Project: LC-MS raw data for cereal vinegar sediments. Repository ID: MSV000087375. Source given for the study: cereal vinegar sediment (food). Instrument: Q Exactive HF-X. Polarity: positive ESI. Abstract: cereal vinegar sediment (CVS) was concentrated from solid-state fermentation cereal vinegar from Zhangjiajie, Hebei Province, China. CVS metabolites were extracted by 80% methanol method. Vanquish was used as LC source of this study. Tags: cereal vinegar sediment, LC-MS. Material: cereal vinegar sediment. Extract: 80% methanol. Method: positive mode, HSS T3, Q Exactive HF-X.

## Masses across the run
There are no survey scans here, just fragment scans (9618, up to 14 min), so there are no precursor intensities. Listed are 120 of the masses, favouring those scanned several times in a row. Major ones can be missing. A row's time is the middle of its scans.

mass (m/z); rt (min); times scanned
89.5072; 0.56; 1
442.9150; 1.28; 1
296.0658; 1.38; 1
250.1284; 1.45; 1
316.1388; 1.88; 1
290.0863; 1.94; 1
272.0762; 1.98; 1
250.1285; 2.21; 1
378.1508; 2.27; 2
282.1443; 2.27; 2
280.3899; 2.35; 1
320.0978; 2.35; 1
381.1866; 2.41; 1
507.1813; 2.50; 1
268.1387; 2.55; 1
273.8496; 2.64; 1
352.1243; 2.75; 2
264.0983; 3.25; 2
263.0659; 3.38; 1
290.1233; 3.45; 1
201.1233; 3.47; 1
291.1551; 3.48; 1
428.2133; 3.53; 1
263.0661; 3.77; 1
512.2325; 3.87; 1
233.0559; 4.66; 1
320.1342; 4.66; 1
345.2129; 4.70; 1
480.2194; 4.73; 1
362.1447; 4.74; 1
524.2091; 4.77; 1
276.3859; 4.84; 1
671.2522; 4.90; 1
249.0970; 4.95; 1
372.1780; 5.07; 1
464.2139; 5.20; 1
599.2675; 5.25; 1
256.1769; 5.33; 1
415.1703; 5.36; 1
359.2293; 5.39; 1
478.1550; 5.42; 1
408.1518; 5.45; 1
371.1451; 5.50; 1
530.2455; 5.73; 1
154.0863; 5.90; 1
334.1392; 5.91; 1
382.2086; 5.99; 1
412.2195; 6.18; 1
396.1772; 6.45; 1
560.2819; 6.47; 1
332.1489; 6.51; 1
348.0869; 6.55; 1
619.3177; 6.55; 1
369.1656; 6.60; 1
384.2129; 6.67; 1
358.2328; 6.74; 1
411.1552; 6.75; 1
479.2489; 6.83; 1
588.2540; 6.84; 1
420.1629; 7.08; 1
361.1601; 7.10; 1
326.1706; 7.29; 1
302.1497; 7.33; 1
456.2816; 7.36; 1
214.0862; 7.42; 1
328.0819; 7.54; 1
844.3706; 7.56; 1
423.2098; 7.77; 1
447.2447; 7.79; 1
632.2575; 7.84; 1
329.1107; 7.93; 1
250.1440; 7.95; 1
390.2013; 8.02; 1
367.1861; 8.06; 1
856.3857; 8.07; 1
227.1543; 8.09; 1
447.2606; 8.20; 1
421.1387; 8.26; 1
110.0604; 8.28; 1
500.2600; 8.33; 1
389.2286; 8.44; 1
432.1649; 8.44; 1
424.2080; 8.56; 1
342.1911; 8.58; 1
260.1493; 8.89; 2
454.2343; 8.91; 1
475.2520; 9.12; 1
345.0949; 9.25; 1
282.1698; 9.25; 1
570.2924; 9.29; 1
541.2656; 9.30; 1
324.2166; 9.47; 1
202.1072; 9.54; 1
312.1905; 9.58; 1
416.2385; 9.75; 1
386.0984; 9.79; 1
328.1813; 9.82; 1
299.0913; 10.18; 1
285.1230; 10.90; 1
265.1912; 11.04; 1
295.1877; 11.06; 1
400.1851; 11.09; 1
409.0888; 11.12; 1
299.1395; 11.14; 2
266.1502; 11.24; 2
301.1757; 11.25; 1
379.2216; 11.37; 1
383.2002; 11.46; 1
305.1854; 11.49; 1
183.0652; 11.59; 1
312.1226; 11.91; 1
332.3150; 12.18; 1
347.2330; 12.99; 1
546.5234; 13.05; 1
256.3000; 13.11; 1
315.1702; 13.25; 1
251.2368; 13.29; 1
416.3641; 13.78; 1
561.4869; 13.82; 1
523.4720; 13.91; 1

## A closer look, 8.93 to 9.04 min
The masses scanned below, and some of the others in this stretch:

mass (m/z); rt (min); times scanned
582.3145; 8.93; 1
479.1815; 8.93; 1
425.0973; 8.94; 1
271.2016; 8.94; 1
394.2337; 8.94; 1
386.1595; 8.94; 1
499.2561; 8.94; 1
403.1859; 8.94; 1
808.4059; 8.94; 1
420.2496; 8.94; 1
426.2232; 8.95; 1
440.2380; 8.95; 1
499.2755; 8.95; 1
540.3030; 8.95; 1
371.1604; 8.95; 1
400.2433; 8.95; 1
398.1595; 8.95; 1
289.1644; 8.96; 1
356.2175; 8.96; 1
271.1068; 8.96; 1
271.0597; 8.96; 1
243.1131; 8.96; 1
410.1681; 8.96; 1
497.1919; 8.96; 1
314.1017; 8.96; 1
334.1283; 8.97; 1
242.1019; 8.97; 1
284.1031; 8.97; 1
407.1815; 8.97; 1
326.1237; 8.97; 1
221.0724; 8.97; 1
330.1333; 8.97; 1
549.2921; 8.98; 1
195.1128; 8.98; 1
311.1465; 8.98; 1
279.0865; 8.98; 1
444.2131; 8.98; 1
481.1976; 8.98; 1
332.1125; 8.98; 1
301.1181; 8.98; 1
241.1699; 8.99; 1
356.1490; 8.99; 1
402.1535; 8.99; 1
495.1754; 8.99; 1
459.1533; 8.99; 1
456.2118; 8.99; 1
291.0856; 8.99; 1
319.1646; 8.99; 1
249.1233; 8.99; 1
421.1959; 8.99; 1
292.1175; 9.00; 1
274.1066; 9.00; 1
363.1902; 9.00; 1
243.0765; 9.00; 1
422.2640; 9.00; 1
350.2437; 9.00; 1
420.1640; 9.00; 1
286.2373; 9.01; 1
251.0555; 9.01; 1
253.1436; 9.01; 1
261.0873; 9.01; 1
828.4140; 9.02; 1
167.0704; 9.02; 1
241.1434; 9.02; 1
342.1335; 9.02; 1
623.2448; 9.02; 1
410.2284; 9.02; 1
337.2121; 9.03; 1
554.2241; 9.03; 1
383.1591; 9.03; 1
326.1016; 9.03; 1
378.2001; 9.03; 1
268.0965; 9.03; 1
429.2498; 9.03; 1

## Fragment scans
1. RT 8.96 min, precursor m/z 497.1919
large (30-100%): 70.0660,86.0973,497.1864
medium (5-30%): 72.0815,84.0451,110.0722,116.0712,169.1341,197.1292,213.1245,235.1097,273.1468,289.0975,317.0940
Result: Tentative formulas, best first: C26H29N2O8+, score 0.50. Assuming C26H29N2O8+: fragments: 317.0940 C19H13N2O3+, 289.0975 C18H13N2O2+, 273.1468 C12H21N2O5+, 235.1097 C12H15N2O3+, 213.1245 C10H17N2O3+, 197.1292 C10H17N2O2+, 169.1341 C9H17N2O+, 116.0712 C5H10NO2+, 86.0973 C5H12N+, 84.0451 C4H6NO+, 72.0815 C4H10N+, 70.0660 C4H8N+.

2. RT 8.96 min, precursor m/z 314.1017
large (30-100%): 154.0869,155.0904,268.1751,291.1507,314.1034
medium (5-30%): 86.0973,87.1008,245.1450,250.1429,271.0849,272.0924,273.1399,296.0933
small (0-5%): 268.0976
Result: Composition C17H16NO5+; not identified further. This ion alone may not settle the call.

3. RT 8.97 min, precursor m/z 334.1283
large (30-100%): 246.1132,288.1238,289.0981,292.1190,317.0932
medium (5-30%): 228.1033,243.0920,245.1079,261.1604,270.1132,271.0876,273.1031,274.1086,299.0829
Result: Ion C17H20NO6+, likely [M+H]+ of C17H19NO6; structure open. Some main peaks are unassigned, so the spectrum may be mixed.

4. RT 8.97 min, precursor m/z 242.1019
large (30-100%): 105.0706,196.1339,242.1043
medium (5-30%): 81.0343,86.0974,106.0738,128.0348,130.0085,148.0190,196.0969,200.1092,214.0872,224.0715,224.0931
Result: Ion C11H16NO5+, likely [M+H]+ of C11H15NO5; structure open.
Assigned peaks:
  81.0343: C5H5O+
  86.0974: C5H12N+
  105.0706: C8H9+
  128.0348: C5H6NO3+
  196.0969: C10H14NO3+ loss of CH2O2
  224.0931: C11H14NO4+ loss of H2O
  242.1043: precursor

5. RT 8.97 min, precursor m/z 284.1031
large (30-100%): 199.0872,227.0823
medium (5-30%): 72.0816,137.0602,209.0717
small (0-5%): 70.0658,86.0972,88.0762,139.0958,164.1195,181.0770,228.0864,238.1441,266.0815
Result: Ion C15H14N3O3+, likely [M+H]+ of C15H13N3O3; structure open.
Assigned peaks:
  137.0602: C8H9O2+
  199.0872: C12H11N2O+ loss of C3H3NO2
  209.0717: C13H9N2O+ loss of C2H5NO2
  227.0823: C13H11N2O2+ loss of C2H3NO

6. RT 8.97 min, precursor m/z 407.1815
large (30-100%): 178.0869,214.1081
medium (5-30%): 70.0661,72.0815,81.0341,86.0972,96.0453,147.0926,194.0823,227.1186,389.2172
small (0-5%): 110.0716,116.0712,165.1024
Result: Ion C20H27N2O7+, likely [M+H]+ of C20H26N2O7; structure open. Class: Carboxylic acids and derivatives.
Assigned peaks:
  70.0661: C4H8N+
  72.0815: C4H10N+
  81.0341: C5H5O+
  86.0972: C5H12N+
  96.0453: C5H6NO+
  116.0712: C5H10NO2+
  147.0926: C9H11N2+
  165.1024: C9H13N2O+
  178.0869: C10H12NO2+
  194.0823: C10H12NO3+
  214.1081: C10H16NO4+
  227.1186: C14H15N2O+

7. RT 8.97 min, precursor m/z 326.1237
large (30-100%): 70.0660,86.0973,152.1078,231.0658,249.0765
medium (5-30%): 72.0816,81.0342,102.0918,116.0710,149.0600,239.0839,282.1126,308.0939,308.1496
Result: Tentative formulas, best first: C15H20NO7+, score 0.66. Assuming C15H20NO7+: assigned ions: 249.0765 C13H13O5+, 231.0658 C13H11O4+, 152.1078 C9H14NO+, 149.0600 C9H9O2+, 81.0342 C5H5O+.

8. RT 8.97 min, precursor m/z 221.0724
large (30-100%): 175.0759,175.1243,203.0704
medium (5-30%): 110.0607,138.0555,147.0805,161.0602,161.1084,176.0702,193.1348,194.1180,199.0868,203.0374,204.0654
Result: Unassigned.

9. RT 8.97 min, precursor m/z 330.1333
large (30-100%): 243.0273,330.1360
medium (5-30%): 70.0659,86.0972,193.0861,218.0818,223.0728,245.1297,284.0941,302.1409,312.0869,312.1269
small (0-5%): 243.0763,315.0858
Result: Tentative composition C18H20NO5+. This ion alone may not settle the call.

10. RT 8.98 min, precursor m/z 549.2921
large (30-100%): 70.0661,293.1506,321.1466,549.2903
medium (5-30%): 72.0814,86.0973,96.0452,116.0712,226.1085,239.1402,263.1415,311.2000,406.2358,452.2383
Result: Tentative formulas, best first: C27H41N4O8+, score 0.09. Small ions: 116.0712 C5H10NO2+, 96.0452 C5H6NO+, 86.0973 C5H12N+, 72.0814 C4H10N+, 70.0661 C4H8N+.

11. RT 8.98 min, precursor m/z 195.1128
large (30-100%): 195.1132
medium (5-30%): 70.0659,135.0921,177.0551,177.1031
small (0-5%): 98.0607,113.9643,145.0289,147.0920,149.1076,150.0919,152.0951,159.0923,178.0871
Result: Composition C10H15N2O2+; not identified further.
Assigned peaks:
  70.0659: C4H8N+
  98.0607: C5H8NO+ loss of C5H7NO
  135.0921: C8H11N2+ loss of C2H4O2
  147.0920: C9H11N2+ loss of CH4O2
  149.1076: C9H13N2+ loss of CH2O2
  150.0919: C9H12NO+ loss of CH3NO
  159.0923: C10H11N2+ loss of 2 H2O
  177.1031: C10H13N2O+ loss of H2O
  178.0871: C10H12NO2+ loss of NH3
  195.1132: precursor

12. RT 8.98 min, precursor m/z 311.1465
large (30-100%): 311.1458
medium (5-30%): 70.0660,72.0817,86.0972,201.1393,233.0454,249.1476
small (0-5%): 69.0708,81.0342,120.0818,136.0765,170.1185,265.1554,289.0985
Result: Tentative composition C12H19N6O4+. The call may need more than this one scan.
Assigned peaks:
  69.0708: C5H9+
  70.0660: C4H8N+
  72.0817: C4H10N+
  81.0342: C5H5O+
  86.0972: C5H12N+
  120.0818: C8H10N+
  136.0765: C8H10NO+
  170.1185: C9H16NO2+
  249.1476: C11H17N6O+ loss of CH2O3
  311.1458: precursor

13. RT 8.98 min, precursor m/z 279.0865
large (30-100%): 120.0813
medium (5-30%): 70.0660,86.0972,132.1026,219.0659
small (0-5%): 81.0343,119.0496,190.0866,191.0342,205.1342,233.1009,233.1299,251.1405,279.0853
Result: Mass differences fit C2H4O2 to 219.0659. Small ions: 132.1026 C6H14NO2+, 120.0813 C8H10N+, 86.0972 C5H12N+, 70.0660 C4H8N+.

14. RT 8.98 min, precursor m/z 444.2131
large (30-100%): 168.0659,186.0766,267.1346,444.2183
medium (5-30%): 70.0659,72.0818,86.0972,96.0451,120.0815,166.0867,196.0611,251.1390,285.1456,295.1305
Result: Tentative formulas, best first: C23H30N3O6+, score 0.61. Top candidate: [M+H]+ of C23H29N3O6. Assuming C23H30N3O6+: assigned ions: 295.1305 C14H19N2O5+, 285.1456 C13H21N2O5+, 267.1346 C13H19N2O4+, 196.0611 C9H10NO4+, 186.0766 C8H12NO4+, 168.0659 C8H10NO3+, 166.0867 C9H12NO2+, 120.0815 C8H10N+, 96.0451 C5H6NO+, 86.0972 C5H12N+, 72.0818 C4H10N+, 70.0659 C4H8N+.

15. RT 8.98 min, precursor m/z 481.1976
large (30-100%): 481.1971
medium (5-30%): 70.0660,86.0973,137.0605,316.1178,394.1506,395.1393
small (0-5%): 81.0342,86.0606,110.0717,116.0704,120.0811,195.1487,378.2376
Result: Small ions: 137.0605 C8H9O2+, 120.0811 C8H10N+, 110.0717 C5H8N3+, 86.0973 C5H12N+, 86.0606 C4H8NO+, 81.0342 C5H5O+, 70.0660 C4H8N+.

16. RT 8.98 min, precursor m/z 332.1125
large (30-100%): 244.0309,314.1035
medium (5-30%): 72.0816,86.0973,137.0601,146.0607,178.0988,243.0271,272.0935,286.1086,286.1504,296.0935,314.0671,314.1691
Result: Ion C17H18NO6+, likely [M+H]+ of C17H17NO6; structure open.
Assigned peaks:
  72.0816: C4H10N+
  86.0973: C5H12N+
  137.0601: C8H9O2+
  146.0607: C9H8NO+
  272.0935: C15H14NO4+ loss of C2H4O2
  286.1086: C16H16NO4+ loss of CH2O2
  296.0935: C17H14NO4+ loss of 2 H2O
  314.1035: C17H16NO5+ loss of H2O

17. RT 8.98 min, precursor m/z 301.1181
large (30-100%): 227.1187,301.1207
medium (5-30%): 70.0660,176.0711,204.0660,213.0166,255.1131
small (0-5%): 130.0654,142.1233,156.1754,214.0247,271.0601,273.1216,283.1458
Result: Ion C16H17N2O4+, likely [M+H]+ of C16H16N2O4; structure open.
Assigned peaks:
  70.0660: C4H8N+
  130.0654: C9H8N+
  176.0711: C10H10NO2+
  204.0660: C11H10NO3+ loss of C5H7NO
  227.1187: C14H15N2O+ loss of C2H2O3
  255.1131: C15H15N2O2+ loss of CH2O2
  301.1207: precursor

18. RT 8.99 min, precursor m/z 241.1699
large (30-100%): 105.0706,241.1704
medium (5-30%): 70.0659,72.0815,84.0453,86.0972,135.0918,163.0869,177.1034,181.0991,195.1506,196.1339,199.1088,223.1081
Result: Tentative formulas, best first: C16H21N2+, score 0.46. Small ions: 135.0918 C8H11N2+, 105.0706 C8H9+, 86.0972 C5H12N+, 72.0815 C4H10N+, 70.0659 C4H8N+.

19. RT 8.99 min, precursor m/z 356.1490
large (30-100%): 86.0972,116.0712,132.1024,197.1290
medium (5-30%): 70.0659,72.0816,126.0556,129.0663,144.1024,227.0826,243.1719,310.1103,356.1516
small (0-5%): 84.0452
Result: Small ions: 144.1024 C7H14NO2+, 132.1024 C6H14NO2+, 129.0663 C5H9N2O2+, 126.0556 C6H8NO2+, 116.0712 C5H10NO2+, 86.0972 C5H12N+, 72.0816 C4H10N+, 70.0659 C4H8N+.

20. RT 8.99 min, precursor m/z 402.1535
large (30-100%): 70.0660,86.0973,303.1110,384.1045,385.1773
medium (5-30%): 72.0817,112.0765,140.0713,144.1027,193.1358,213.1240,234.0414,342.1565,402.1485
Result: Small ions: 144.1027 C7H14NO2+, 140.0713 C7H10NO2+, 112.0765 C6H10NO+, 86.0973 C5H12N+, 72.0817 C4H10N+, 70.0660 C4H8N+.

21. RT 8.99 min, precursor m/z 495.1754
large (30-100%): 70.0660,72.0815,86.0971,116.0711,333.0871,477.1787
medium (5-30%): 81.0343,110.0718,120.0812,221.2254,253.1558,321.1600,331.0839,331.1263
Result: Tentative formulas, best first: C18H31N4O10S+, score 0.18. Small ions: 120.0812 C8H10N+, 116.0711 C5H10NO2+, 110.0718 C5H8N3+, 86.0971 C5H12N+, 81.0343 C5H5O+, 72.0815 C4H10N+, 70.0660 C4H8N+.

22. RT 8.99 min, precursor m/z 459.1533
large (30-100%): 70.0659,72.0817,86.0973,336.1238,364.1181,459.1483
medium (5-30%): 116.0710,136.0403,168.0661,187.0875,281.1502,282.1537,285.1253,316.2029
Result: Small ions: 168.0661 C8H10NO3+, 116.0710 C5H10NO2+, 86.0973 C5H12N+, 72.0817 C4H10N+, 70.0659 C4H8N+.

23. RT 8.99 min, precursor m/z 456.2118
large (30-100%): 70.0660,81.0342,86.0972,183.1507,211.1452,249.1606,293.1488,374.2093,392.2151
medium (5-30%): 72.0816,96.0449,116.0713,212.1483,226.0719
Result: Small ions: 116.0713 C5H10NO2+, 96.0449 C5H6NO+, 86.0972 C5H12N+, 81.0342 C5H5O+, 72.0816 C4H10N+, 70.0660 C4H8N+.

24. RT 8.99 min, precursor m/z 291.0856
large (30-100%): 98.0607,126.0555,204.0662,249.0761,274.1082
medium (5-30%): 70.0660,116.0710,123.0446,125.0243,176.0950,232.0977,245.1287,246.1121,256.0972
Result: Mass differences fit C2H2O to 249.0761. Small ions: 126.0555 C6H8NO2+, 125.0243 C6H5O3+, 123.0446 C7H7O2+, 116.0710 C5H10NO2+, 98.0607 C5H8NO+, 70.0660 C4H8N+.

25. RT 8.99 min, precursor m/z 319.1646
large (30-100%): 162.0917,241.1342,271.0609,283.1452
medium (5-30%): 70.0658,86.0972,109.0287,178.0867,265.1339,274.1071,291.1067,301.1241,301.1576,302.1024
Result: Mass differences fit 2 H2O to 283.1452, C2H7N to 274.1071, 3 H2O to 265.1339. Small ions: 109.0287 C6H5O2+, 86.0972 C5H12N+, 70.0658 C4H8N+.

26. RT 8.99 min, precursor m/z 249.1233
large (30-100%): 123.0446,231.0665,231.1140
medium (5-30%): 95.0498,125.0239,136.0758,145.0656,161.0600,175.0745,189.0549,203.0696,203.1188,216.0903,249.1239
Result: Composition C13H17N2O3+; not identified further.
Assigned peaks:
  95.0498: C6H7O+
  123.0446: C7H7O2+
  125.0239: C6H5O3+
  136.0758: C8H10NO+
  145.0656: C10H9O+
  161.0600: C10H9O2+ loss of C3H8N2O
  189.0549: C11H9O3+ loss of C2H8N2
  203.1188: C12H15N2O+ loss of CH2O2
  231.1140: C13H15N2O2+ loss of H2O
  249.1239: precursor

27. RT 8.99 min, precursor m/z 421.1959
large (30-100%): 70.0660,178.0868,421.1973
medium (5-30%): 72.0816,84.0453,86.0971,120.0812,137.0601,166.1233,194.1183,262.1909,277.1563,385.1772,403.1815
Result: Tentative composition C21H29N2O7+. This ion alone may not settle the call.
Assigned peaks:
  70.0660: C4H8N+
  72.0816: C4H10N+
  84.0453: C4H6NO+
  86.0971: C5H12N+
  120.0812: C8H10N+
  137.0601: C8H9O2+
  166.1233: C10H16NO+
  178.0868: C10H12NO2+
  194.1183: C11H16NO2+
  277.1563: C15H21N2O3+
  385.1772: C21H25N2O5+ loss of 2 H2O
  421.1973: precursor

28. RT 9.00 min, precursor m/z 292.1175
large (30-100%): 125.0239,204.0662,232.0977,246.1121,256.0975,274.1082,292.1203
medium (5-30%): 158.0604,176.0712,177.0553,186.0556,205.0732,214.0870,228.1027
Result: Composition C15H18NO5+; not identified further.
Assigned peaks:
  125.0239: C6H5O3+
  158.0604: C10H8NO+
  176.0712: C10H10NO2+
  177.0553: C10H9O3+
  186.0556: C11H8NO2+
  204.0662: C11H10NO3+ loss of C4H8O2
  214.0870: C13H12NO2+ loss of C2H6O3
  228.1027: C14H14NO2+ loss of CH2O2 + H2O
  232.0977: C13H14NO3+ loss of C2H4O2
  256.0975: C15H14NO3+ loss of 2 H2O
  274.1082: C15H16NO4+ loss of H2O
  292.1203: precursor

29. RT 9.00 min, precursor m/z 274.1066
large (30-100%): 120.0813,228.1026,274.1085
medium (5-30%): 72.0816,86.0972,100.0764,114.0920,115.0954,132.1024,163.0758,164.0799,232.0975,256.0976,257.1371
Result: Tentative composition C15H16NO4+.
Assigned peaks:
  72.0816: C4H10N+
  100.0764: C5H10NO+
  120.0813: C8H10N+
  163.0758: C10H11O2+
  228.1026: C14H14NO2+ loss of CH2O2
  232.0975: C13H14NO3+ loss of C2H2O
  256.0976: C15H14NO3+ loss of H2O
  274.1085: precursor

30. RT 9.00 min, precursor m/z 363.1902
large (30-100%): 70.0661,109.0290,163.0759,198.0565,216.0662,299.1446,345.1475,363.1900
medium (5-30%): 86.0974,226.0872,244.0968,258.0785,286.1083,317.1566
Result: Small ions: 109.0290 C6H5O2+, 86.0974 C5H12N+, 70.0661 C4H8N+.

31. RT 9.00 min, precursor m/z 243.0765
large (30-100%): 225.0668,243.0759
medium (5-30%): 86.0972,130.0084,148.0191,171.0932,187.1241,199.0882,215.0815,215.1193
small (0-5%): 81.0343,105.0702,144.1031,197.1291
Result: Mass differences fit H2O to 225.0668, CO to 215.0815, CO2 to 199.0882. Small ions: 171.0932 C11H11N2+, 105.0702 C8H9+, 86.0972 C5H12N+, 81.0343 C5H5O+.

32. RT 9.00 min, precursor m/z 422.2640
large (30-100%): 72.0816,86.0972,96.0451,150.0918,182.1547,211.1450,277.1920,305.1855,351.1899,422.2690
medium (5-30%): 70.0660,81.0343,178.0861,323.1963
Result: Small ions: 150.0918 C9H12NO+, 96.0451 C5H6NO+, 86.0972 C5H12N+, 81.0343 C5H5O+, 72.0816 C4H10N+, 70.0660 C4H8N+.

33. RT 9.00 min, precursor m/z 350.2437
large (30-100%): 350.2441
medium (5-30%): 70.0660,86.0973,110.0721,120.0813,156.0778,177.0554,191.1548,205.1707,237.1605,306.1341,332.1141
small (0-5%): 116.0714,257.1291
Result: Small ions: 156.0778 C6H10N3O2+, 120.0813 C8H10N+, 116.0714 C5H10NO2+, 110.0721 C5H8N3+, 86.0973 C5H12N+, 70.0660 C4H8N+.

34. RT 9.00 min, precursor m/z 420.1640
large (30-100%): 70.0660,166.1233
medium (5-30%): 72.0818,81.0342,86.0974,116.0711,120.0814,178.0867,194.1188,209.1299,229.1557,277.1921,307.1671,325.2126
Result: Small ions: 166.1233 C10H16NO+, 120.0814 C8H10N+, 116.0711 C5H10NO2+, 86.0974 C5H12N+, 81.0342 C5H5O+, 70.0660 C4H8N+.

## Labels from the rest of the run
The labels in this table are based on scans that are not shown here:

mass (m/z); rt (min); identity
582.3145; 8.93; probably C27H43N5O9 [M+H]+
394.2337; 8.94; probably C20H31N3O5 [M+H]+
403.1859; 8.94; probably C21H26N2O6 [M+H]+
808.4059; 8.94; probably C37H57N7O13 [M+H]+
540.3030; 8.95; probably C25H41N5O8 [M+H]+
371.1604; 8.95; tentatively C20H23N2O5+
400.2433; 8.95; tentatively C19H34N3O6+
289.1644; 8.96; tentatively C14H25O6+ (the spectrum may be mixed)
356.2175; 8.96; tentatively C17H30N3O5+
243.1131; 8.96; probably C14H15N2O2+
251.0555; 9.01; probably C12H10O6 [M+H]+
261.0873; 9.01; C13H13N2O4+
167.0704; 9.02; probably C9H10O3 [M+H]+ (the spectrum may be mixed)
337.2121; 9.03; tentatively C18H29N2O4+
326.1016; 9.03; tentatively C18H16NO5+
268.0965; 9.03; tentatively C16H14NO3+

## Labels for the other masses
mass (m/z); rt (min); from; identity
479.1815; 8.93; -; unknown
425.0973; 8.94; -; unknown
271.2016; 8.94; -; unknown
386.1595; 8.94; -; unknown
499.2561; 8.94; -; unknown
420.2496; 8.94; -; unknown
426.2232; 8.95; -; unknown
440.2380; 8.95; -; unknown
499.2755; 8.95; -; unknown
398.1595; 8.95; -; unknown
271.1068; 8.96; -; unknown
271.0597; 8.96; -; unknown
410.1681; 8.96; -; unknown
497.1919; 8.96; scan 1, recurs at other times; unknown (perhaps background, or a peak's tail)
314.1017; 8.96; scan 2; probably C17H16NO5+
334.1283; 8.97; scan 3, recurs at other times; probably C17H19NO6 [M+H]+ (the spectrum may be mixed) (perhaps background, or a peak's tail)
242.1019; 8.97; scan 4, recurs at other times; probably C11H15NO5 [M+H]+ (perhaps background, or a peak's tail)
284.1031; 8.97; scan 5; probably C15H13N3O3 [M+H]+
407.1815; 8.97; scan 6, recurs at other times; probably C20H26N2O7 [M+H]+ (perhaps background, or a peak's tail)
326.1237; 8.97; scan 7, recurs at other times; unknown (perhaps background, or a peak's tail)
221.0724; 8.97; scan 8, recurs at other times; unknown (perhaps background, or a peak's tail)
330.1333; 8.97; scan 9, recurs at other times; tentatively C18H20NO5+ (perhaps background, or a peak's tail)
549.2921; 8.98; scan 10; unknown
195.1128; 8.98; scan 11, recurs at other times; C10H15N2O2+ (perhaps background, or a peak's tail)
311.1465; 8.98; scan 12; tentatively C12H19N6O4+
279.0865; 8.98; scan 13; unknown
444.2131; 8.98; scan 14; unknown
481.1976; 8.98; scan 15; unknown
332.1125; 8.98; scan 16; probably C17H17NO6 [M+H]+
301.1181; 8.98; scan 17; probably C16H16N2O4 [M+H]+
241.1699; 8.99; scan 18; unknown
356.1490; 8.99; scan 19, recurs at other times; unknown (perhaps background, or a peak's tail)
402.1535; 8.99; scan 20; unknown
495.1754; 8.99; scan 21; unknown
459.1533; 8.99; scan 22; unknown
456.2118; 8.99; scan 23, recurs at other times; unknown (perhaps background, or a peak's tail)
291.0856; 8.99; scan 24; unknown
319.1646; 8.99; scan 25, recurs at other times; unknown (perhaps background, or a peak's tail)
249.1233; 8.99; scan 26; C13H17N2O3+
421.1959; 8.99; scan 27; tentatively C21H29N2O7+
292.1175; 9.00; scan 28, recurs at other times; C15H18NO5+ (perhaps background, or a peak's tail)
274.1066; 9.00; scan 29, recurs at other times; tentatively C15H16NO4+ (perhaps background, or a peak's tail)
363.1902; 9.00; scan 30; unknown
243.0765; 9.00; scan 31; unknown
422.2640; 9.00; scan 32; unknown
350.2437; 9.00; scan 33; unknown
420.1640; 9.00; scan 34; unknown
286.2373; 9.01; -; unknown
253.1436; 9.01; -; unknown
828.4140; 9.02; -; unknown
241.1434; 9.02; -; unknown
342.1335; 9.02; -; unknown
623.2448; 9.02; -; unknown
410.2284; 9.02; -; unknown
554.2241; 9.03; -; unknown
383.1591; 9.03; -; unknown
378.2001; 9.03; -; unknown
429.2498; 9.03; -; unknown